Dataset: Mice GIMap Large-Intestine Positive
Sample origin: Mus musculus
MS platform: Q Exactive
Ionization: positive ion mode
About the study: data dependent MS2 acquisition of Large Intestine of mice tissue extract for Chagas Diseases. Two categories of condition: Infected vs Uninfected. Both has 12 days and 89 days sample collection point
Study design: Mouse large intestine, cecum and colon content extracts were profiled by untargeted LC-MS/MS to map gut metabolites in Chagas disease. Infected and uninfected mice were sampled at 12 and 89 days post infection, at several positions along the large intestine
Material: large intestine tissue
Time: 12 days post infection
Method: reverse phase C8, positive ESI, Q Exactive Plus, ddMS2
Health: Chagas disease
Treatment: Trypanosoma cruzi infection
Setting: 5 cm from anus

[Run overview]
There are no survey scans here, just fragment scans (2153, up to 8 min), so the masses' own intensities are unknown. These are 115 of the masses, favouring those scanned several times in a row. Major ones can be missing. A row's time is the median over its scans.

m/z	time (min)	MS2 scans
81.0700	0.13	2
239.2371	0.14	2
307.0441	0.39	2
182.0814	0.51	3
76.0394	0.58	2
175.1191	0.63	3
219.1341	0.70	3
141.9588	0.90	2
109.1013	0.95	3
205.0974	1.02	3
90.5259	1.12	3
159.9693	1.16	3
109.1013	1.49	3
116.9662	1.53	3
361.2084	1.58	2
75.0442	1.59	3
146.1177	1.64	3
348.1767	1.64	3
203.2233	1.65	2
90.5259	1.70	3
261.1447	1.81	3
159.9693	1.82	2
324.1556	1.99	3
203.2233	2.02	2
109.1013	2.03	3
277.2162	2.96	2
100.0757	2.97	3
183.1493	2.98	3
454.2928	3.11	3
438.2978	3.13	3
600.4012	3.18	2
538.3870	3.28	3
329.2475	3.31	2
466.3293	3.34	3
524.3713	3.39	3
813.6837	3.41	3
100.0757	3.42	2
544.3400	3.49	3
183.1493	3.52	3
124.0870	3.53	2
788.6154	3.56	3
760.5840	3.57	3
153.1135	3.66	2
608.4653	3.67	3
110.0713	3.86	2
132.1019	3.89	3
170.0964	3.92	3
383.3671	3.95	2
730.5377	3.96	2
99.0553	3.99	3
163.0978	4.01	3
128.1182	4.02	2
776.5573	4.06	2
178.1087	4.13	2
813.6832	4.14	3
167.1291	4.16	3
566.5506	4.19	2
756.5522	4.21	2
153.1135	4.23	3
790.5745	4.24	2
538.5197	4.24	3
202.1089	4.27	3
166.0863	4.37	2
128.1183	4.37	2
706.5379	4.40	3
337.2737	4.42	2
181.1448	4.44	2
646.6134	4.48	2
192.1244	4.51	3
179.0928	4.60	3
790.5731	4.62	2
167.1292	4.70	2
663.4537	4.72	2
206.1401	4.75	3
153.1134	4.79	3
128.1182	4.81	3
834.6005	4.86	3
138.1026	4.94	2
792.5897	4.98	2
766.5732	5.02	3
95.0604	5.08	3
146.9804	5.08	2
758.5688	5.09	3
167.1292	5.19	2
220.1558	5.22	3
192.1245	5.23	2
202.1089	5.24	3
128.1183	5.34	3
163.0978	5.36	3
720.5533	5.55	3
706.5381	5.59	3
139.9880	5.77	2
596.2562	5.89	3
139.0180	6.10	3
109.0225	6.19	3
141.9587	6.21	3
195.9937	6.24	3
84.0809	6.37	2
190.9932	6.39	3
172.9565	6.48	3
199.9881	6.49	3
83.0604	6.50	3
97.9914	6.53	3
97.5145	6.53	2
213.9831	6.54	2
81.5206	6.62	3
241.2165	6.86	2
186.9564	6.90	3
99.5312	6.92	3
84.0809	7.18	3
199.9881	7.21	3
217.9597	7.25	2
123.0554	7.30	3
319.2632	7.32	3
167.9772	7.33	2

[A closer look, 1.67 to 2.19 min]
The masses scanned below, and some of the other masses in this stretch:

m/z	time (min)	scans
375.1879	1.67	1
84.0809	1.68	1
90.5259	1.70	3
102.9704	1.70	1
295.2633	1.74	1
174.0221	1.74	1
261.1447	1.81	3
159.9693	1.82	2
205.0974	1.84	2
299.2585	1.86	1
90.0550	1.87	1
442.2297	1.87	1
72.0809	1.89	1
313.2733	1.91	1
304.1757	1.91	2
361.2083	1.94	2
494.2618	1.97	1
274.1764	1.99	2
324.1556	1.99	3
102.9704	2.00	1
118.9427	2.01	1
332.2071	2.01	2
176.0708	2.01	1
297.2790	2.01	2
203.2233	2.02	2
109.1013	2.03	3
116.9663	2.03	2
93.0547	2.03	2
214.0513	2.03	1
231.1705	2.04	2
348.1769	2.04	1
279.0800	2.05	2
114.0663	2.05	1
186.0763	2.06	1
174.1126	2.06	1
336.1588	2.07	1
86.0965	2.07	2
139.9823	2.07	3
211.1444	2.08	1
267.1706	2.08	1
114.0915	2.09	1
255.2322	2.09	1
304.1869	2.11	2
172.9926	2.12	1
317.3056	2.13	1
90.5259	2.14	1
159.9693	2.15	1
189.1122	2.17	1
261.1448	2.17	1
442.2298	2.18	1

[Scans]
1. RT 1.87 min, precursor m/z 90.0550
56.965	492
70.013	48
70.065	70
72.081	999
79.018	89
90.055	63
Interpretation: Ion formula C3H8NO2+; adduct and structure open. Much of the strong signal is not assigned to this ion.

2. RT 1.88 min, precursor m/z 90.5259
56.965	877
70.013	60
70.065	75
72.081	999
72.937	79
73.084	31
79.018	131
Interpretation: No annotation.

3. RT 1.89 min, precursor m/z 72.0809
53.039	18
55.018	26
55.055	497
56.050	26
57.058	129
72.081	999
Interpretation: Ion formula C4H10N+; adduct and structure open. May be an in-source fragment.
Annotated peaks:
55.055 C4H7+ loss of NH3
56.050 C3H6N+ loss of CH4
72.081 C4H10N+ (precursor)

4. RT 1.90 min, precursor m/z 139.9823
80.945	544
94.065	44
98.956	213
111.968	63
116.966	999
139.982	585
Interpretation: Likely inorganic or metal-containing ion.

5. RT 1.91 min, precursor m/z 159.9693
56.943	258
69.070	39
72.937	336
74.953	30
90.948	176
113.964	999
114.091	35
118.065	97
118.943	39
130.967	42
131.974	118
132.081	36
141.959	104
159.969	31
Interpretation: Likely inorganic or metal-containing ion.

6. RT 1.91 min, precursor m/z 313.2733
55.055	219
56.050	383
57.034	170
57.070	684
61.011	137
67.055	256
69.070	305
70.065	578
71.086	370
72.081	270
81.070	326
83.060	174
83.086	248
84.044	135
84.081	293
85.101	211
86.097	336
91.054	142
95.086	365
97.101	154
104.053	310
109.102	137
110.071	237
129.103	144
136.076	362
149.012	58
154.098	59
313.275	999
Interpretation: Small ions: 154.098 C7H12N3O+, 110.071 C5H8N3+, 109.102 C8H13+, 97.101 C7H13+, 95.086 C7H11+, 91.054 C7H7+, 86.097 C5H12N+, 85.101 C6H13+, 84.081 C5H10N+, 84.044 C4H6NO+, 83.086 C6H11+, 83.060 C4H7N2+, 81.070 C6H9+, 72.081 C4H10N+, 71.086 C5H11+, 70.065 C4H8N+, 69.070 C5H9+, 67.055 C5H7+, 57.070 C4H9+, 57.034 C3H5O+, 56.050 C3H6N+, 55.055 C4H7+.

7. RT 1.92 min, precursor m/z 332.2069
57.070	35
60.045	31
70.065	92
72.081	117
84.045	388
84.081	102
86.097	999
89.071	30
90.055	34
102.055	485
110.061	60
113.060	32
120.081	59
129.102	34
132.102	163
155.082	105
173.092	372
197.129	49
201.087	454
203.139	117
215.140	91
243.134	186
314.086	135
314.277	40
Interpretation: Likely formula C16H29NO6 ([M+H]+, ion C16H30NO6+). This scan alone may not settle the call.
Possible structures for C16H29NO6 [M+H]+ (probability):
3-hydroxyundecanoyl glutamic acid, CCCCCCCCC(O)CC(=O)NC(CCC(=O)O)C(=O)O (in silico) (12%)
none of these (88%)
Annotated peaks:
70.065 C4H8N+
72.081 C4H10N+
84.045 C4H6NO+
84.081 C5H10N+
86.097 C5H12N+
102.055 C4H8NO2+
110.061 C6H8NO+
120.081 C8H10N+
132.102 C6H14NO2+

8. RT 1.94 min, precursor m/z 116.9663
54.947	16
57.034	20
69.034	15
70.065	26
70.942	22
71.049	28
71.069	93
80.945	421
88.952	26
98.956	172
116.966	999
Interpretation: Mass differences fit H2O to 98.956, 2 H2O to 80.945.

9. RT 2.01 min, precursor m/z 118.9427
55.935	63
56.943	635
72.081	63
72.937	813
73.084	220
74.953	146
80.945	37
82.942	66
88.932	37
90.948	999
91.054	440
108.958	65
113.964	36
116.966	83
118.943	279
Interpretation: Likely inorganic or metal-containing ion.

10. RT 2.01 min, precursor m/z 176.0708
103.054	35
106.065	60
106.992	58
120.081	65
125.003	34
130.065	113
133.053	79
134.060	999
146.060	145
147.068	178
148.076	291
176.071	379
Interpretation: [M+H]+ of C10H9NO2, probably 5-Hydroxyindoleacetaldehyde, O=CCc1c[nH]c2ccc(O)cc12. Likely class: Indoles and derivatives.
Possible structures for C10H9NO2 [M+H]+ (probability):
5-Hydroxyindoleacetaldehyde, O=CCc1c[nH]c2ccc(O)cc12 (77%)
none of these (23%)
Annotated peaks:
106.065 C7H8N+ loss of C3H2O2
120.081 C8H10N+ loss of C2O2
130.065 C9H8N+ indolylmethyl (quinolinium)
134.060 C8H8NO+ loss of C2H2O
146.060 C9H8NO+ loss of CH2O
147.068 C9H9NO+•
148.076 C9H10NO+ loss of CO
176.071 C10H10NO2+ (precursor)

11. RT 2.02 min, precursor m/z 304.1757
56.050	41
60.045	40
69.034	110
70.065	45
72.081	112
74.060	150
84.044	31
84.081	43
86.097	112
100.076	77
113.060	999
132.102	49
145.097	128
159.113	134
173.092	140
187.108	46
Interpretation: Tentatively C=C(C)C(=O)OCCOCCOCCOC(=O)C(=C)C (C14H22O6, [M+NH4]+).
Possible structures for C14H22O6 [M+NH4]+ (probability):
C=C(C)C(=O)OCCOCCOCCOC(=O)C(=C)C (70%)
none of these (30%)
Annotated peaks:
69.034 C4H5O+
113.060 C6H9O2+ loss of C8H17NO4

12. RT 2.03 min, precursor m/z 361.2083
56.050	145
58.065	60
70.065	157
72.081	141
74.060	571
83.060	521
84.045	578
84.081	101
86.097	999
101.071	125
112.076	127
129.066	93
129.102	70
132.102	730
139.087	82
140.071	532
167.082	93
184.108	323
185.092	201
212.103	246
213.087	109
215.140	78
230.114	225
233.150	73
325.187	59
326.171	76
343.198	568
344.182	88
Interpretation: [M+H]+ of C15H28N4O6; a weak lead is Gln-Thr-Leu, CC(C)CC(NC(=O)C(NC(=O)C(N)CCC(N)=O)C(C)O)C(=O)O or something close to it.
Possible structures for C15H28N4O6 [M+H]+ (probability):
Gln-Thr-Leu, CC(C)CC(NC(=O)C(NC(=O)C(N)CCC(N)=O)C(C)O)C(=O)O (30%)
Gln-Thr-Ile, CCC(C)C(NC(=O)C(NC(=O)C(N)CCC(N)=O)C(C)O)C(=O)O (11%)
none of these (59%)
Annotated peaks:
56.050 C3H6N+
58.065 C3H8N+
70.065 C4H8N+
72.081 C4H10N+
74.060 C3H8NO+
83.060 C4H7N2+
84.045 C4H6NO+
84.081 C5H10N+
86.097 C5H12N+
101.071 C4H9N2O+
112.076 C6H10NO+
129.066 C5H9N2O2+
129.102 C6H13N2O+
132.102 C6H14NO2+
139.087 C7H11N2O+
140.071 C7H10NO2+
167.082 C8H11N2O2+ loss of C7H18N2O4
184.108 C8H14N3O2+ loss of C7H15NO4
185.092 C8H13N2O3+ loss of C7H16N2O3
212.103 C9H14N3O3+ loss of C6H15NO3
213.087 C9H13N2O4+ loss of C6H16N2O2
215.140 C10H19N2O3+ loss of C5H10N2O3
230.114 C9H16N3O4+ loss of C6H13NO2
233.150 C10H21N2O4+ loss of C5H8N2O2
325.187 C15H25N4O4+ loss of 2 H2O
326.171 C15H24N3O5+ loss of H2O + NH3
343.198 C15H27N4O5+ loss of H2O
344.182 C15H26N3O6+ loss of NH3

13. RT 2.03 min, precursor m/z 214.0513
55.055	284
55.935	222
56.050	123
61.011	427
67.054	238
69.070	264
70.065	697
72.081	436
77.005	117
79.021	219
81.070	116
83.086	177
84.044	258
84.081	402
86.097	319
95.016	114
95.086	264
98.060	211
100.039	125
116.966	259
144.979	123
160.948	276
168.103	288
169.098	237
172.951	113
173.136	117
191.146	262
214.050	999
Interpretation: Small ions: 100.039 C4H6NO2+, 98.060 C5H8NO+, 84.081 C5H10N+, 84.044 C4H6NO+, 56.050 C3H6N+.

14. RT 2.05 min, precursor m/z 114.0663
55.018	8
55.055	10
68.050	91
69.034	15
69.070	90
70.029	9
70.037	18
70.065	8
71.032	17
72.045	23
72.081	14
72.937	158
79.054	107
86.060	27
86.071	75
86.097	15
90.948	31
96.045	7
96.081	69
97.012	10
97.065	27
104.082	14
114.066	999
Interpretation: Ion formula C4H8N3O+; adduct and structure open.

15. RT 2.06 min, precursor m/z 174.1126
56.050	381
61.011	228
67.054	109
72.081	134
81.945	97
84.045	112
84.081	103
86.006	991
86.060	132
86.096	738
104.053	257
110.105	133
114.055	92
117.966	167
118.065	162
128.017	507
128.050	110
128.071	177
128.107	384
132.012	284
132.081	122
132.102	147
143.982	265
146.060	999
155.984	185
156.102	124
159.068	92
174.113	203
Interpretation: Likely formula C8H15NO3 ([M+H]+, ion C8H16NO3+).

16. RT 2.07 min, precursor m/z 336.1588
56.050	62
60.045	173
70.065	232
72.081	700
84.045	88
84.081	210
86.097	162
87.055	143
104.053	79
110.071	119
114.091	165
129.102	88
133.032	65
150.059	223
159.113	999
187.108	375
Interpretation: [M+H]+ of C13H25N3O5S; a weak lead is Ser-Val-Met, CSCCC(NC(=O)C(NC(=O)C(N)CO)C(C)C)C(=O)O or something close to it. Likely class: Carboxylic acids and derivatives.
Annotated peaks:
56.050 C3H6N+
60.045 C2H6NO+
70.065 C4H8N+
72.081 C4H10N+
84.045 C4H6NO+
84.081 C5H10N+
86.097 C5H12N+
87.055 C3H7N2O+
104.053 C4H10NS+
110.071 C5H8N3+
114.091 C6H12NO+
129.102 C6H13N2O+
133.032 C5H9O2S+
150.059 C5H12NO2S+ loss of C8H14N2O3
159.113 C7H15N2O2+ loss of C6H11NO3S
187.108 C8H15N2O3+ loss of C5H11NO2S

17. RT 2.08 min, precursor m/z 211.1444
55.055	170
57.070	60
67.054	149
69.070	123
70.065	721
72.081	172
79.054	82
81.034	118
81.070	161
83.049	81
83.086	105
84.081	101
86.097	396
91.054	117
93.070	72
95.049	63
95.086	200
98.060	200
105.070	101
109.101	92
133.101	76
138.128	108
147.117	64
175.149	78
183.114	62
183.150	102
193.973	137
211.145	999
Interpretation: Likely formula C11H18N2O2 ([M+H]+, ion C11H19N2O2+). Likely class: Carboxylic acids and derivatives.
Possible structures for C11H18N2O2 [M+H]+ (probability):
Cyclo(proline-leucine), CC(C)CC1NC(=O)C2CCCN2C1=O (48%)
none of these (52%)
Annotated peaks:
55.055 C4H7+ loss of C7H12N2O2
57.070 C4H9+ loss of C7H10N2O2
67.054 C5H7+ loss of C6H12N2O2
69.070 C5H9+ loss of C6H10N2O2
70.065 C4H8N+ loss of C7H11NO2
72.081 C4H10N+ loss of C7H9NO2
79.054 C6H7+ loss of C5H12N2O2
81.034 C5H5O+ loss of C6H14N2O
81.070 C6H9+ loss of C5H10N2O2
83.049 C5H7O+ loss of C6H12N2O
83.086 C6H11+ loss of C5H8N2O2
84.081 C5H10N+ loss of C6H9NO2
86.097 C5H12N+ loss of C6H7NO2
91.054 C7H7+ loss of C4H12N2O2
93.070 C7H9+ loss of C4H10N2O2
95.049 C6H7O+ loss of C5H12N2O
95.086 C7H11+ loss of C4H8N2O2
98.060 C5H8NO+ loss of C6H11NO
105.070 C8H9+ loss of C3H10N2O2
109.101 C8H13+ loss of C3H6N2O2
133.101 C10H13+ loss of CH6N2O2
138.128 C9H16N+ loss of C2H3NO2
183.150 C10H19N2O+ loss of CO
211.145 C11H19N2O2+ (precursor)

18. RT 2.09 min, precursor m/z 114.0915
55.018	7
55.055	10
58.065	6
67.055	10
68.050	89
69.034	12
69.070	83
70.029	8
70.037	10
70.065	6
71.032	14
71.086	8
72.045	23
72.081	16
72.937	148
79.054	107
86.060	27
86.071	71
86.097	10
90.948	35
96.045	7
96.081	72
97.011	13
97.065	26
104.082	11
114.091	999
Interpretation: Tentatively Caprolactam, OC1=NCCCCC1 (C6H11NO, [M+H]+).
Possible structures (probability):
Caprolactam, OC1=NCCCCC1 as [M+H]+ (68%)
Aminocaproic acid, NCCCCCC(=O)O as [M+H-H2O]+ (4%)
none of these (28%)
Annotated peaks:
55.018 C3H3O+ loss of C3H9N
55.055 C4H7+ loss of C2H5NO
58.065 C3H8N+ loss of C3H4O
67.055 C5H7+ loss of CH5NO
68.050 C4H6N+ loss of C2H6O
69.034 C4H5O+ loss of C2H7N
69.070 C5H9+ loss of CH3NO
70.029 C3H4NO+ loss of C3H8
70.065 C4H8N+ loss of C2H4O
71.086 C5H11+ loss of HNCO
72.045 C3H6NO+ loss of C3H6
72.081 C4H10N+ loss of C2H2O
79.054 C6H7+ loss of H2O + NH3
86.060 C4H8NO+ loss of C2H4
86.097 C5H12N+ loss of CO
96.081 C6H10N+ loss of H2O
97.065 C6H9O+ loss of NH3
114.091 C6H12NO+ (precursor)

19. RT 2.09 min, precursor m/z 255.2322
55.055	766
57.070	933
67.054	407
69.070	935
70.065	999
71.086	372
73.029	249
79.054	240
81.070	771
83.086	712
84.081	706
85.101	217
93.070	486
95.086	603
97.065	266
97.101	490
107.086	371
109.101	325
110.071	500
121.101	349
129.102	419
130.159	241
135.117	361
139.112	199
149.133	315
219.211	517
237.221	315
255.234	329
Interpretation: Mass differences fit H2O to 237.221, 2 H2O to 219.211. Small ions: 139.112 C9H15O+, 109.101 C8H13+, 97.101 C7H13+, 97.065 C6H9O+, 95.086 C7H11+, 85.101 C6H13+, 83.086 C6H11+, 81.070 C6H9+, 73.029 C3H5O2+, 71.086 C5H11+, 69.070 C5H9+, 67.054 C5H7+, 57.070 C4H9+, 55.055 C4H7+.

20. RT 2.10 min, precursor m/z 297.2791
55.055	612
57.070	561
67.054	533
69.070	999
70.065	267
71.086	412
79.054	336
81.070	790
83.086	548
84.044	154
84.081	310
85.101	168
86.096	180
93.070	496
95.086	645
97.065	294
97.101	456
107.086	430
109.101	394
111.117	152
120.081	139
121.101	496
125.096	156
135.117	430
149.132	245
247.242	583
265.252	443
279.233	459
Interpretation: Mass differences fit CH4O to 265.252. Small ions: 125.096 C8H13O+, 111.117 C8H15+, 109.101 C8H13+, 97.101 C7H13+, 97.065 C6H9O+, 95.086 C7H11+, 93.070 C7H9+, 86.096 C5H12N+, 85.101 C6H13+, 84.081 C5H10N+, 84.044 C4H6NO+, 83.086 C6H11+, 81.070 C6H9+, 79.054 C6H7+, 71.086 C5H11+, 70.065 C4H8N+, 69.070 C5H9+, 67.054 C5H7+, 57.070 C4H9+, 55.055 C4H7+.

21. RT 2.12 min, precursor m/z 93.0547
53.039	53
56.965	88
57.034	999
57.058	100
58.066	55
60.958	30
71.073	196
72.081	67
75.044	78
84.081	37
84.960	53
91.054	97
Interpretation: [M+H]+ of C3H8O3, probably Glycerol, OCC(O)CO. Likely class: Organooxygen compounds.
Possible structures for C3H8O3 [M+H]+ (probability):
Glycerol, OCC(O)CO (80%)
none of these (20%)
Annotated peaks:
57.034 C3H5O+ loss of 2 H2O
75.044 C3H7O2+ loss of H2O

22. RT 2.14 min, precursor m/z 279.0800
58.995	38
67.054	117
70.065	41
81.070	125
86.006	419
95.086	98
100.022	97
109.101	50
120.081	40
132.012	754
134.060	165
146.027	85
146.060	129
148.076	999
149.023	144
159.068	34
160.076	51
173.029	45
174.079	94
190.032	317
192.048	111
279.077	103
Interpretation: [M+H]+ of C13H14N2O3S, probably O=C(O)C1CSC(Cc2c[nH]c3ccc(O)cc23)N1. Likely class: Carboxylic acids and derivatives.
Possible structures for C13H14N2O3S [M+H]+ (probability):
O=C(O)C1CSC(Cc2c[nH]c3ccc(O)cc23)N1 (72%)
none of these (28%)
Annotated peaks:
67.054 C5H7+
70.065 C4H8N+
81.070 C6H9+ loss of C7H6N2O3S
86.006 C3H4NS+ loss of C10H11NO3
95.086 C7H11+ loss of C6H4N2O3S
100.022 C4H6NS+ loss of C9H9NO3
120.081 C8H10N+ loss of C5H5NO3S
132.012 C4H6NO2S+ from *C1NC(C(=O)O)CS1
134.060 C8H8NO+ from *c1c[nH]c2ccc(O)cc12
146.027 C5H8NO2S+ from *CC1NC(C(=O)O)CS1
146.060 C9H8NO+ from *Cc1c[nH]c2ccc(O)cc12
148.076 C9H10NO+ from *Cc1c[nH]c2ccc(O)cc12
149.023 C8H5O3+ loss of C5H10N2S
160.076 C10H10NO+ loss of C3H5NO2S
190.032 C10H8NOS+ loss of C3H7NO2
192.048 C10H10NOS+ loss of C3H5NO2
279.077 C13H15N2O3S+ (precursor)

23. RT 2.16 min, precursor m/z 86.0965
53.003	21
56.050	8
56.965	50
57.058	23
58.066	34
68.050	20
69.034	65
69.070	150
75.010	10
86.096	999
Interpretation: Likely formula C5H11N ([M+H]+, ion C5H12N+).
Possible structures for C5H11N [M+H]+ (probability):
pentan-2-imine, CCCC(C)=N (7%)
Piperidine, C1CCNCC1 (6%)
2-methylbutan-1-imine, CCC(C)C=N (3%)
none of these (84%)
Annotated peaks:
56.050 C3H6N+ loss of C2H6
58.066 C3H8N+ loss of C2H4
69.070 C5H9+ loss of NH3
86.096 C5H12N+ (precursor)

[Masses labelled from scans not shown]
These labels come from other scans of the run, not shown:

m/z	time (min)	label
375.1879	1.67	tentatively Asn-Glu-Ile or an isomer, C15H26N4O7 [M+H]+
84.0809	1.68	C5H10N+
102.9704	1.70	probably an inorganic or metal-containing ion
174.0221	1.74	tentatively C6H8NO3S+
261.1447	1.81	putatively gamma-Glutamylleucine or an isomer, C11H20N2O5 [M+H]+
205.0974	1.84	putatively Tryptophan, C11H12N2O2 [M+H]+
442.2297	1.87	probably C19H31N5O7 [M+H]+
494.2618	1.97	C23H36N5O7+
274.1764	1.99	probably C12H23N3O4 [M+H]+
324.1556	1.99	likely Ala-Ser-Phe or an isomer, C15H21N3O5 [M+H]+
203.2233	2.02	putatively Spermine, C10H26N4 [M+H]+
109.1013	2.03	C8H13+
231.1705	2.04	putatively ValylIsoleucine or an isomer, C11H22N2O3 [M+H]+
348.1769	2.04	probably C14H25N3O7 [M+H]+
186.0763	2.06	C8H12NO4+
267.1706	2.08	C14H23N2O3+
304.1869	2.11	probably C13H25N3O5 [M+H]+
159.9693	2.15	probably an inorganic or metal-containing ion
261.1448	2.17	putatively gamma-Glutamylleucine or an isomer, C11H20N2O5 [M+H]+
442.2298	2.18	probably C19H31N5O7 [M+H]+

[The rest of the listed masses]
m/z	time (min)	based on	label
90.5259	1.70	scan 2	unknown
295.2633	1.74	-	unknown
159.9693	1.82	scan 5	probably an inorganic or metal-containing ion
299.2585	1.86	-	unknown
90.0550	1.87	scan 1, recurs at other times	probably C3H8NO2+ (the spectrum may be mixed) (perhaps background, or a peak's tail)
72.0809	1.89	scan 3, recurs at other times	C4H10N+ (perhaps background, or a peak's tail)
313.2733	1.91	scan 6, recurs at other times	unknown (perhaps background, or a peak's tail)
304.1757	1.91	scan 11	tentatively C=C(C)C(=O)OCCOCCOCCOC(=O)C(=C)C, C14H22O6 [M+NH4]+, usually a lab contaminant
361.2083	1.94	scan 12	tentatively Gln-Thr-Leu or an isomer, C15H28N4O6 [M+H]+
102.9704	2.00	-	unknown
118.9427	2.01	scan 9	probably an inorganic or metal-containing ion
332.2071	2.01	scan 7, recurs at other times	probably C16H29NO6 [M+H]+ (perhaps background, or a peak's tail)
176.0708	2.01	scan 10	likely 5-Hydroxyindoleacetaldehyde, C10H9NO2 [M+H]+
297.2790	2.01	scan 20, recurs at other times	unknown (perhaps background, or a peak's tail)
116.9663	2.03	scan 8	unknown
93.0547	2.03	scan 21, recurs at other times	likely Glycerol, C3H8O3 [M+H]+ (perhaps background, or a peak's tail)
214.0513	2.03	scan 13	unknown
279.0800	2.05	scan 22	likely O=C(O)C1CSC(Cc2c[nH]c3ccc(O)cc23)N1, C13H14N2O3S [M+H]+
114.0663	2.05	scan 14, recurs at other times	probably C4H8N3O+ (perhaps background, or a peak's tail)
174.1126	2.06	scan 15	probably C8H15NO3 [M+H]+
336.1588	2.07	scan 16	tentatively Ser-Val-Met or an isomer, C13H25N3O5S [M+H]+
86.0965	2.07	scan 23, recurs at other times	probably C5H11N [M+H]+ (perhaps background, or a peak's tail)
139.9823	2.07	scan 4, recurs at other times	probably an inorganic or metal-containing ion (perhaps background, or a peak's tail)
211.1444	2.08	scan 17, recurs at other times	probably C11H18N2O2 [M+H]+ (perhaps background, or a peak's tail)
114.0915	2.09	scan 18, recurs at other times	tentatively Caprolactam, C6H11NO [M+H]+, usually a lab contaminant (perhaps background, or a peak's tail)
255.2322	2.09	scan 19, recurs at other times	unknown (perhaps background, or a peak's tail)
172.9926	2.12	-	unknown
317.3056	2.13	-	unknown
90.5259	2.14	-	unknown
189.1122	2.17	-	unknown